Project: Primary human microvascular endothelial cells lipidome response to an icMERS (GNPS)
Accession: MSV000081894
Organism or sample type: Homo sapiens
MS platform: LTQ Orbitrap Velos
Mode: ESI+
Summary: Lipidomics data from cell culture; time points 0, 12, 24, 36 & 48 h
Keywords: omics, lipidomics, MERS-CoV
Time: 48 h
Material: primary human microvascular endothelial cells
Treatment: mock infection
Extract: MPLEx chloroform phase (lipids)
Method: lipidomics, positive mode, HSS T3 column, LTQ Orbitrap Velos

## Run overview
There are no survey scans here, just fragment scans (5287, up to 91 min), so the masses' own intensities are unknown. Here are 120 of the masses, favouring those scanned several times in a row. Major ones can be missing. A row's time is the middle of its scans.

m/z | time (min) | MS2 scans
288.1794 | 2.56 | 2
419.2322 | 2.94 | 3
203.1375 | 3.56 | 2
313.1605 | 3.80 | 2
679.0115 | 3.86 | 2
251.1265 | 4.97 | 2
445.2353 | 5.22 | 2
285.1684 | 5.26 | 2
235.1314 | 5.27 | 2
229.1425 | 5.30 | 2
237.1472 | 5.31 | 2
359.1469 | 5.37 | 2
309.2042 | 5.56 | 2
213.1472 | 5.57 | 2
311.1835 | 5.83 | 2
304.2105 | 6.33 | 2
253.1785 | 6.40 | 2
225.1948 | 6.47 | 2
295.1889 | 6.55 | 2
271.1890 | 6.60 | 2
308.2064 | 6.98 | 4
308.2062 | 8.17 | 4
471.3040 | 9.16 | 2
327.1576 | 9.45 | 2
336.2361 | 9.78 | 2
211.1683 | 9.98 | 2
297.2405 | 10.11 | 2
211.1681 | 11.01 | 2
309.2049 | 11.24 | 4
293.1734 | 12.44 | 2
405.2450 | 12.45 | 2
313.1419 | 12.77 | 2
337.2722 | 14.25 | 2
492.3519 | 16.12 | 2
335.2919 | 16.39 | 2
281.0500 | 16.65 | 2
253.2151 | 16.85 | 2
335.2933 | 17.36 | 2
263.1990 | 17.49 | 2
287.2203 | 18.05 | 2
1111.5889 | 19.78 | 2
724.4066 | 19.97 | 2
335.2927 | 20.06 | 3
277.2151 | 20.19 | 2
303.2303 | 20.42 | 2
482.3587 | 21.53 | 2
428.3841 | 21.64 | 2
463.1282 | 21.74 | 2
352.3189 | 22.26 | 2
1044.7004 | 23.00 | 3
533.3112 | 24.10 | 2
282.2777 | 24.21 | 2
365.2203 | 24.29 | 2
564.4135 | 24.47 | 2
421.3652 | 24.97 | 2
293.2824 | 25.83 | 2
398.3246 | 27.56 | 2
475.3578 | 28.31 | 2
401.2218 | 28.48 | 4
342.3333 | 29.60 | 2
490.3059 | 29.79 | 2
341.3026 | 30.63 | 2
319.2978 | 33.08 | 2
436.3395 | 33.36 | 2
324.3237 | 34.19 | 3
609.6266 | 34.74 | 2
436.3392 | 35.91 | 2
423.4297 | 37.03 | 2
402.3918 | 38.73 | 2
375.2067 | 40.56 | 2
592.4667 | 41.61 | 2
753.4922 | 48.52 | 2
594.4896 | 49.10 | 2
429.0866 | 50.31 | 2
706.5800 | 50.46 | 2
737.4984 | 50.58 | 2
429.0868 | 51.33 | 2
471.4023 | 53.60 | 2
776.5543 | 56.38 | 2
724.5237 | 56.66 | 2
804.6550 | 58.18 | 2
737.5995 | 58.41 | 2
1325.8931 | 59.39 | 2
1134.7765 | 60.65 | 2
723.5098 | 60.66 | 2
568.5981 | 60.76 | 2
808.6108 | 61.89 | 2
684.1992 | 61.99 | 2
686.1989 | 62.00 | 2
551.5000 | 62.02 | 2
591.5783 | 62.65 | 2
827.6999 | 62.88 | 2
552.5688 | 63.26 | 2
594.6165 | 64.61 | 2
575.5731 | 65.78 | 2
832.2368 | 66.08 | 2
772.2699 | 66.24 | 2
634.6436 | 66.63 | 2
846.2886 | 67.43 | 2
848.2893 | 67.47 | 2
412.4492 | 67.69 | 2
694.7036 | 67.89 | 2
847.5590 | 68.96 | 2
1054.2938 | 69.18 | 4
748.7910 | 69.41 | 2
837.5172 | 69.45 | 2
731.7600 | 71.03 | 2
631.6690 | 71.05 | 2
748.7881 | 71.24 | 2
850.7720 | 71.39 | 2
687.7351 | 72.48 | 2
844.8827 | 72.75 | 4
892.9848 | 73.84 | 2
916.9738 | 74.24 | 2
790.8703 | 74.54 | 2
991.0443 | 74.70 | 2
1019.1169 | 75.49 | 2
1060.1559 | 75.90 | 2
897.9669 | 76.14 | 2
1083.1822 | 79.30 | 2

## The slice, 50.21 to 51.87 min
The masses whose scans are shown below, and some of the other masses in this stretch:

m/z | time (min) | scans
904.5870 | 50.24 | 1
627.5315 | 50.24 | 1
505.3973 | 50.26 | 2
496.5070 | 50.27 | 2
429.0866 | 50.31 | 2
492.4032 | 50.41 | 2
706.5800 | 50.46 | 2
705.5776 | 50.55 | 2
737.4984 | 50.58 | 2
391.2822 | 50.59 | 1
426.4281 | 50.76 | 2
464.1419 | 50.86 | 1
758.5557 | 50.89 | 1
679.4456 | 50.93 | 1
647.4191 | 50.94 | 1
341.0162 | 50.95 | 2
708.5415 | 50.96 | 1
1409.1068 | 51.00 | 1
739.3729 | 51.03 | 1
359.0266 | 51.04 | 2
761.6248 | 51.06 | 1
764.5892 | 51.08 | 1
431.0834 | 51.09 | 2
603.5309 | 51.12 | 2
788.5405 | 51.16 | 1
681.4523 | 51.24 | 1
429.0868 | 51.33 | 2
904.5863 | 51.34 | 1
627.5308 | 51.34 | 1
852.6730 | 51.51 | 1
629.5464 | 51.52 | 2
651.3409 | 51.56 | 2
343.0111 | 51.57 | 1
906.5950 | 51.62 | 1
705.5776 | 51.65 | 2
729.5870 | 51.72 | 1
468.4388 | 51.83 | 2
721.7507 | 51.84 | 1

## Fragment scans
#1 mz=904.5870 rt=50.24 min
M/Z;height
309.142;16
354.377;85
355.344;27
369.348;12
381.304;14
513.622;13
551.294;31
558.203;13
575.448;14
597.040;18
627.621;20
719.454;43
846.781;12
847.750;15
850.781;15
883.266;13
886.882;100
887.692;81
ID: Ion formula probably C47H87NO13P+. Much of the strong signal is not assigned to this ion.

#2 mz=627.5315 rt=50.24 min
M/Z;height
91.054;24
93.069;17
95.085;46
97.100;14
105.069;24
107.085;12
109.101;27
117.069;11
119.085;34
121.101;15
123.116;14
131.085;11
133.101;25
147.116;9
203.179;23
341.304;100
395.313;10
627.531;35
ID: Likely formula C41H72O5 ([M+H-H2O]+, ion C41H71O4+). Confidence 0.95. Likely class: Glycerolipids.
Assigned peaks: 91.054: C7H7+; 93.069: C7H9+; 95.085: C7H11+; 97.100: C7H13+; 105.069: C8H9+; 107.085: C8H11+; 109.101: C8H13+; 117.069: C9H9+; 119.085: C9H11+; 121.101: C9H13+; 123.116: C9H15+; 131.085: C10H11+; 133.101: C10H13+; 147.116: C11H15+; 203.179: C15H23+; 341.304: C21H41O3+; 395.313: C24H43O4+; 627.531: C41H71O4+ precursor

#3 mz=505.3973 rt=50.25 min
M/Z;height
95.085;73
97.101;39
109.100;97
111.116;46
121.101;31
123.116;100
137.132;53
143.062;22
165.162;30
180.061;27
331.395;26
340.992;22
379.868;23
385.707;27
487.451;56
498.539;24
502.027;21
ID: Ion formula probably C30H53N2O4+. This scan alone may not settle the call. Confidence 0.85.
Assigned peaks: 95.085: C7H11+; 97.101: C7H13+; 109.100: C8H13+; 111.116: C8H15+; 121.101: C9H13+; 123.116: C9H15+; 137.132: C10H17+; 165.162: C12H21+

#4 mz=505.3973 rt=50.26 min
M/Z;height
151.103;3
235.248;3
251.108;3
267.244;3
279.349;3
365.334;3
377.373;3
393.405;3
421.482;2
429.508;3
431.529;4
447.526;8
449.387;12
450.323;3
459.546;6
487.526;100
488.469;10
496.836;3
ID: Ion formula probably C30H53N2O4+. This scan alone may not settle the call.

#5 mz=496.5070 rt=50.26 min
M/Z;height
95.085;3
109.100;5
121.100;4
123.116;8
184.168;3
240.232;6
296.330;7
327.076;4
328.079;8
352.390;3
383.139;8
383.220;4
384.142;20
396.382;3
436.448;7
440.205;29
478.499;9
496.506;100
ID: Ion formula probably C32H66NO2+. This scan alone may not settle the call.

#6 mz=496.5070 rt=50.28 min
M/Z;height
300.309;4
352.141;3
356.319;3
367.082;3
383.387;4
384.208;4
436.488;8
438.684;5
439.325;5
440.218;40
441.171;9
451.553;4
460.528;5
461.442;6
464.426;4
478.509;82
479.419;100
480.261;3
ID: Ion formula probably C32H66NO2+. This scan alone may not settle the call. Much of the strong signal is not assigned to this ion.

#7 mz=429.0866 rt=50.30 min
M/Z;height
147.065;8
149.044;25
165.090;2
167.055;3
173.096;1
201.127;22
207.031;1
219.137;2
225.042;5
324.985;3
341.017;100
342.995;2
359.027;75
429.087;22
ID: Likely siloxane background ion. Confidence 0.95.

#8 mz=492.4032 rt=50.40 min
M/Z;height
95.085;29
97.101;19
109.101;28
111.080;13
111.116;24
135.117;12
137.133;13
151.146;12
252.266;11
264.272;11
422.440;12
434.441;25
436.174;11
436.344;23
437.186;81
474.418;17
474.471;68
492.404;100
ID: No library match. No confident formula. Fragments with one fitting formula: 137.133 C10H17+, 135.117 C10H15+, 111.116 C8H15+, 109.101 C8H13+, 97.101 C7H13+, 95.085 C7H11+.

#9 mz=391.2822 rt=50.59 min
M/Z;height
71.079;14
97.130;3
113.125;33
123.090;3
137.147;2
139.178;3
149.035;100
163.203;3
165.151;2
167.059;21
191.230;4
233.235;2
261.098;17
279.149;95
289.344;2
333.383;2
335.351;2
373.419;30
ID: Ion formula probably C24H39O4+. Much of the strong signal is not assigned to this ion.

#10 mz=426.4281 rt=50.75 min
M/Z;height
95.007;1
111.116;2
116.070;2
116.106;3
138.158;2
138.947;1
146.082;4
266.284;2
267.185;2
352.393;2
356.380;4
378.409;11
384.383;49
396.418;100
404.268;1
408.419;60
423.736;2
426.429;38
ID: Likely formula C27H55NO2 ([M+H]+, ion C27H56NO2+). Confidence 0.76.
Assigned peaks: 378.409: C26H52N+; 384.383: C24H50NO2+; 396.418: C26H54NO+; 408.419: C27H54NO+; 426.429: C27H56NO2+ precursor

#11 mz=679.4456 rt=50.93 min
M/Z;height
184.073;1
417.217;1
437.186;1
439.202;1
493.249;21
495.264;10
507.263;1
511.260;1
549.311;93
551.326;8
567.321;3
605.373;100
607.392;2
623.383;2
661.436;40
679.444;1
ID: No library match. Tentative formulas, best first: C32H63N4O11+ 0.16. Losses from the precursor: H2O to 661.436.

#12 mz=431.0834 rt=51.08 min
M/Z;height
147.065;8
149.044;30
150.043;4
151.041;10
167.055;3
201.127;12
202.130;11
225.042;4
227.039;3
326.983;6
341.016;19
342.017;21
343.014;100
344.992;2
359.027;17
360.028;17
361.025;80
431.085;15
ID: Likely metal adduct ion. Confidence 0.54.

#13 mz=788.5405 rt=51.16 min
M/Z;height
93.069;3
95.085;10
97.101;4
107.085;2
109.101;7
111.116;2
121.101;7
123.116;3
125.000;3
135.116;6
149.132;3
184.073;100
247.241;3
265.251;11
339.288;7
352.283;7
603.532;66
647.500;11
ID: Fragments are those of a phosphatidylserine. Mass fits PS 36:2, C42H78NO10P, as [M+H]+.
Assigned peaks: 95.085: C7H11+; 109.101: C8H13+; 121.101: C9H13+; 135.116: C10H15+; 265.251: C18H33O+; 339.288: C21H39O3+; 352.283: C21H38NO3+; 603.532: C39H71O4+; 647.500: C36H72O7P+

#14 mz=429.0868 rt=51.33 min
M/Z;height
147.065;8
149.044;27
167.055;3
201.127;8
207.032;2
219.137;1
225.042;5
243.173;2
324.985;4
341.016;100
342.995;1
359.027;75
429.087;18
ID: Likely siloxane background ion. Confidence 0.95.

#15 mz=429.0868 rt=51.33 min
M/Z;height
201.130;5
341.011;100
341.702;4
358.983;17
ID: Likely siloxane background ion. This scan alone may not settle the call. Confidence 0.93.

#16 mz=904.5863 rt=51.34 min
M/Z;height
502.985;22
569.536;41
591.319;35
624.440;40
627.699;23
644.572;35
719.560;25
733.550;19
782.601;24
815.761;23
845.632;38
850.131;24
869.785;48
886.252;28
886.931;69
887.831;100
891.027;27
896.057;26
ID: Ion formula probably C47H87NO13P+. Much of the strong signal is not assigned to this ion.

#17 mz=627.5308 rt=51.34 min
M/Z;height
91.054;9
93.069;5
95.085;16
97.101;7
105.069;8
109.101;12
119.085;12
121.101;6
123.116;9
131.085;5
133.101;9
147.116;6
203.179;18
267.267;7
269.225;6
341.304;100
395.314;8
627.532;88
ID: Likely formula C41H72O5 ([M+H-H2O]+, ion C41H71O4+). Confidence 0.95. Likely class: Glycerolipids.
Assigned peaks: 91.054: C7H7+; 93.069: C7H9+; 95.085: C7H11+; 97.101: C7H13+; 105.069: C8H9+; 109.101: C8H13+; 119.085: C9H11+; 121.101: C9H13+; 123.116: C9H15+; 131.085: C10H11+; 133.101: C10H13+; 147.116: C11H15+; 203.179: C15H23+; 267.267: C18H35O+; 269.225: C20H29+; 341.304: C21H41O3+; 395.314: C24H43O4+; 627.532: C41H71O4+ precursor

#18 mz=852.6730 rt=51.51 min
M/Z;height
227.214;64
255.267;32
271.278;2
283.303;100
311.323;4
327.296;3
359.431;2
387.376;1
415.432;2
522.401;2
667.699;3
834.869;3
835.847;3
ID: The ion is C46H94NO12+. This scan alone may not settle the call. Much of the strong signal is not assigned to this ion.

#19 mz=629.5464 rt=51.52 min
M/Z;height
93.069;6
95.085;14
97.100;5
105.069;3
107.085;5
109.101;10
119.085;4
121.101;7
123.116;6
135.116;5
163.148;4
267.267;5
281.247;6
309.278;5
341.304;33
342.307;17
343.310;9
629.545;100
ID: Ion formula probably C41H73O4+. Confidence 0.61.
Assigned peaks: 93.069: C7H9+; 95.085: C7H11+; 97.100: C7H13+; 105.069: C8H9+; 107.085: C8H11+; 109.101: C8H13+; 119.085: C9H11+; 121.101: C9H13+; 123.116: C9H15+; 135.116: C10H15+; 163.148: C12H19+; 267.267: C18H35O+; 281.247: C18H33O2+; 309.278: C20H37O2+; 341.304: C21H41O3+; 629.545: C41H73O4+ precursor

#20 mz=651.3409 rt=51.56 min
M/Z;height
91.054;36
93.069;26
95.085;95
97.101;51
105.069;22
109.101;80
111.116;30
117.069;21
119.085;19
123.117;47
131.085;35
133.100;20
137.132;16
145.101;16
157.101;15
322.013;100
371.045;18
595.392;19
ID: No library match. No confident formula. Fragments with one fitting formula: 157.101 C12H13+, 145.101 C11H13+, 137.132 C10H17+, 133.100 C10H13+, 131.085 C10H11+, 123.117 C9H15+, 119.085 C9H11+, 117.069 C9H9+, 111.116 C8H15+, 109.101 C8H13+, 105.069 C8H9+, 97.101 C7H13+, 95.085 C7H11+, 93.069 C7H9+, 91.054 C7H7+.

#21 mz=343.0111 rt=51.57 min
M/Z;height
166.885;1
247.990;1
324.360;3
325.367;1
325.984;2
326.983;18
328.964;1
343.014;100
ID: Likely inorganic or metal-containing ion. Confidence 0.80.

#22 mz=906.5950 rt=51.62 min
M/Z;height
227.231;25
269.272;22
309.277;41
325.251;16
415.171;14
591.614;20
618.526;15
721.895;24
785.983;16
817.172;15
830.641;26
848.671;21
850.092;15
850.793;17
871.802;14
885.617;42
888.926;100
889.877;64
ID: Ion formula probably C47H87NO13P+. What was isolated is the M+2 isotope of that ion.

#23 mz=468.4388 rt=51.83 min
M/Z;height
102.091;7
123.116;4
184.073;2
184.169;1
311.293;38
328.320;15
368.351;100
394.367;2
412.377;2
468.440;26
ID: Tentatively CCCCCCCCCCCCCCCCCC(=O)OCCN1C(C)(C)CC(O)CC1(C)C or a related isomer (C29H57NO3, [M+H]+). Confidence 0.52. Likely class: Fatty Acyls.
Chance of each structure for C29H57NO3 [M+H]+: CCCCCCCCCCCCCCCCCC(=O)OCCN1C(C)(C)CC(O)CC1(C)C 40%; none of these 60%
Assigned peaks: 102.091: C5H12NO+; 123.116: C9H15+; 311.293: C20H39O2+; 328.320: C20H42NO2+; 368.351: C23H46NO2+; 468.440: C29H58NO3+ precursor

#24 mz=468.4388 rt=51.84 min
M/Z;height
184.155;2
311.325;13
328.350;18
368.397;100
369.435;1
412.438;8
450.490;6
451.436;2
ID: The ion is C29H58NO3+. This scan alone may not settle the call. Much of the strong signal is not assigned to this ion.

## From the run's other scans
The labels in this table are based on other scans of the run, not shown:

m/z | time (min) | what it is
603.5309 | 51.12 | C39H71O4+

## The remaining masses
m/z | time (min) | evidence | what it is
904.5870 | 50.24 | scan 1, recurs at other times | tentatively C47H87NO13P+ (the spectrum may be mixed) (perhaps background, or a peak's tail)
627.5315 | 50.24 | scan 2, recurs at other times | probably C41H72O5 [M+H-H2O]+ (perhaps background, or a peak's tail)
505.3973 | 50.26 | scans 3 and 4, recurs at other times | tentatively C30H53N2O4+ (perhaps background, or a peak's tail)
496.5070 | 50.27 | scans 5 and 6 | tentatively C32H66NO2+
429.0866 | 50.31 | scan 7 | probably a siloxane background ion
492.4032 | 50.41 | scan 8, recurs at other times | unknown (perhaps background, or a peak's tail)
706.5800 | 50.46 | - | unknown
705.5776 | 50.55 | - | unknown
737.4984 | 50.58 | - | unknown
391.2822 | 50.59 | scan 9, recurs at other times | tentatively C24H39O4+ (the spectrum may be mixed) (perhaps background, or a peak's tail)
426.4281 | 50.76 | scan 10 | probably C27H55NO2 [M+H]+
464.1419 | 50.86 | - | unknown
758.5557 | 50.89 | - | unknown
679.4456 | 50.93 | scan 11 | unknown
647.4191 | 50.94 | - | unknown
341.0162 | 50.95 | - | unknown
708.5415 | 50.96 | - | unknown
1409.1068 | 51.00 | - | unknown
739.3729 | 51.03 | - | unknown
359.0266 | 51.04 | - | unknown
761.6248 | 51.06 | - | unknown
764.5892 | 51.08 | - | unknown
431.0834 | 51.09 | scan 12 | probably a metal adduct ion
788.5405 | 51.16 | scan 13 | PS 36:2, C42H78NO10P [M+H]+
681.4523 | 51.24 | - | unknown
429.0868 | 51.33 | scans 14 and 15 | probably a siloxane background ion
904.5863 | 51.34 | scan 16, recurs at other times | tentatively C47H87NO13P+ (the spectrum may be mixed) (perhaps background, or a peak's tail)
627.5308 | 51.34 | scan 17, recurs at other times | probably C41H72O5 [M+H-H2O]+ (perhaps background, or a peak's tail)
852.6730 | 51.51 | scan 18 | probably C46H94NO12+ (the spectrum may be mixed)
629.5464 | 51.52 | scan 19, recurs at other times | tentatively C41H73O4+ (perhaps background, or a peak's tail)
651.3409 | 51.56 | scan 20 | unknown
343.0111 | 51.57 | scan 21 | probably an inorganic or metal-containing ion
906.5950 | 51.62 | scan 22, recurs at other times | perhaps an isotope peak of C47H87NO13P+ (perhaps background, or a peak's tail)
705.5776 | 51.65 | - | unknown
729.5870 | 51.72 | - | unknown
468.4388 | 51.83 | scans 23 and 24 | tentatively CCCCCCCCCCCCCCCCCC(=O)OCCN1C(C)(C)CC(O)CC1(C)C or an isomer, C29H57NO3 [M+H]+, usually a lab contaminant
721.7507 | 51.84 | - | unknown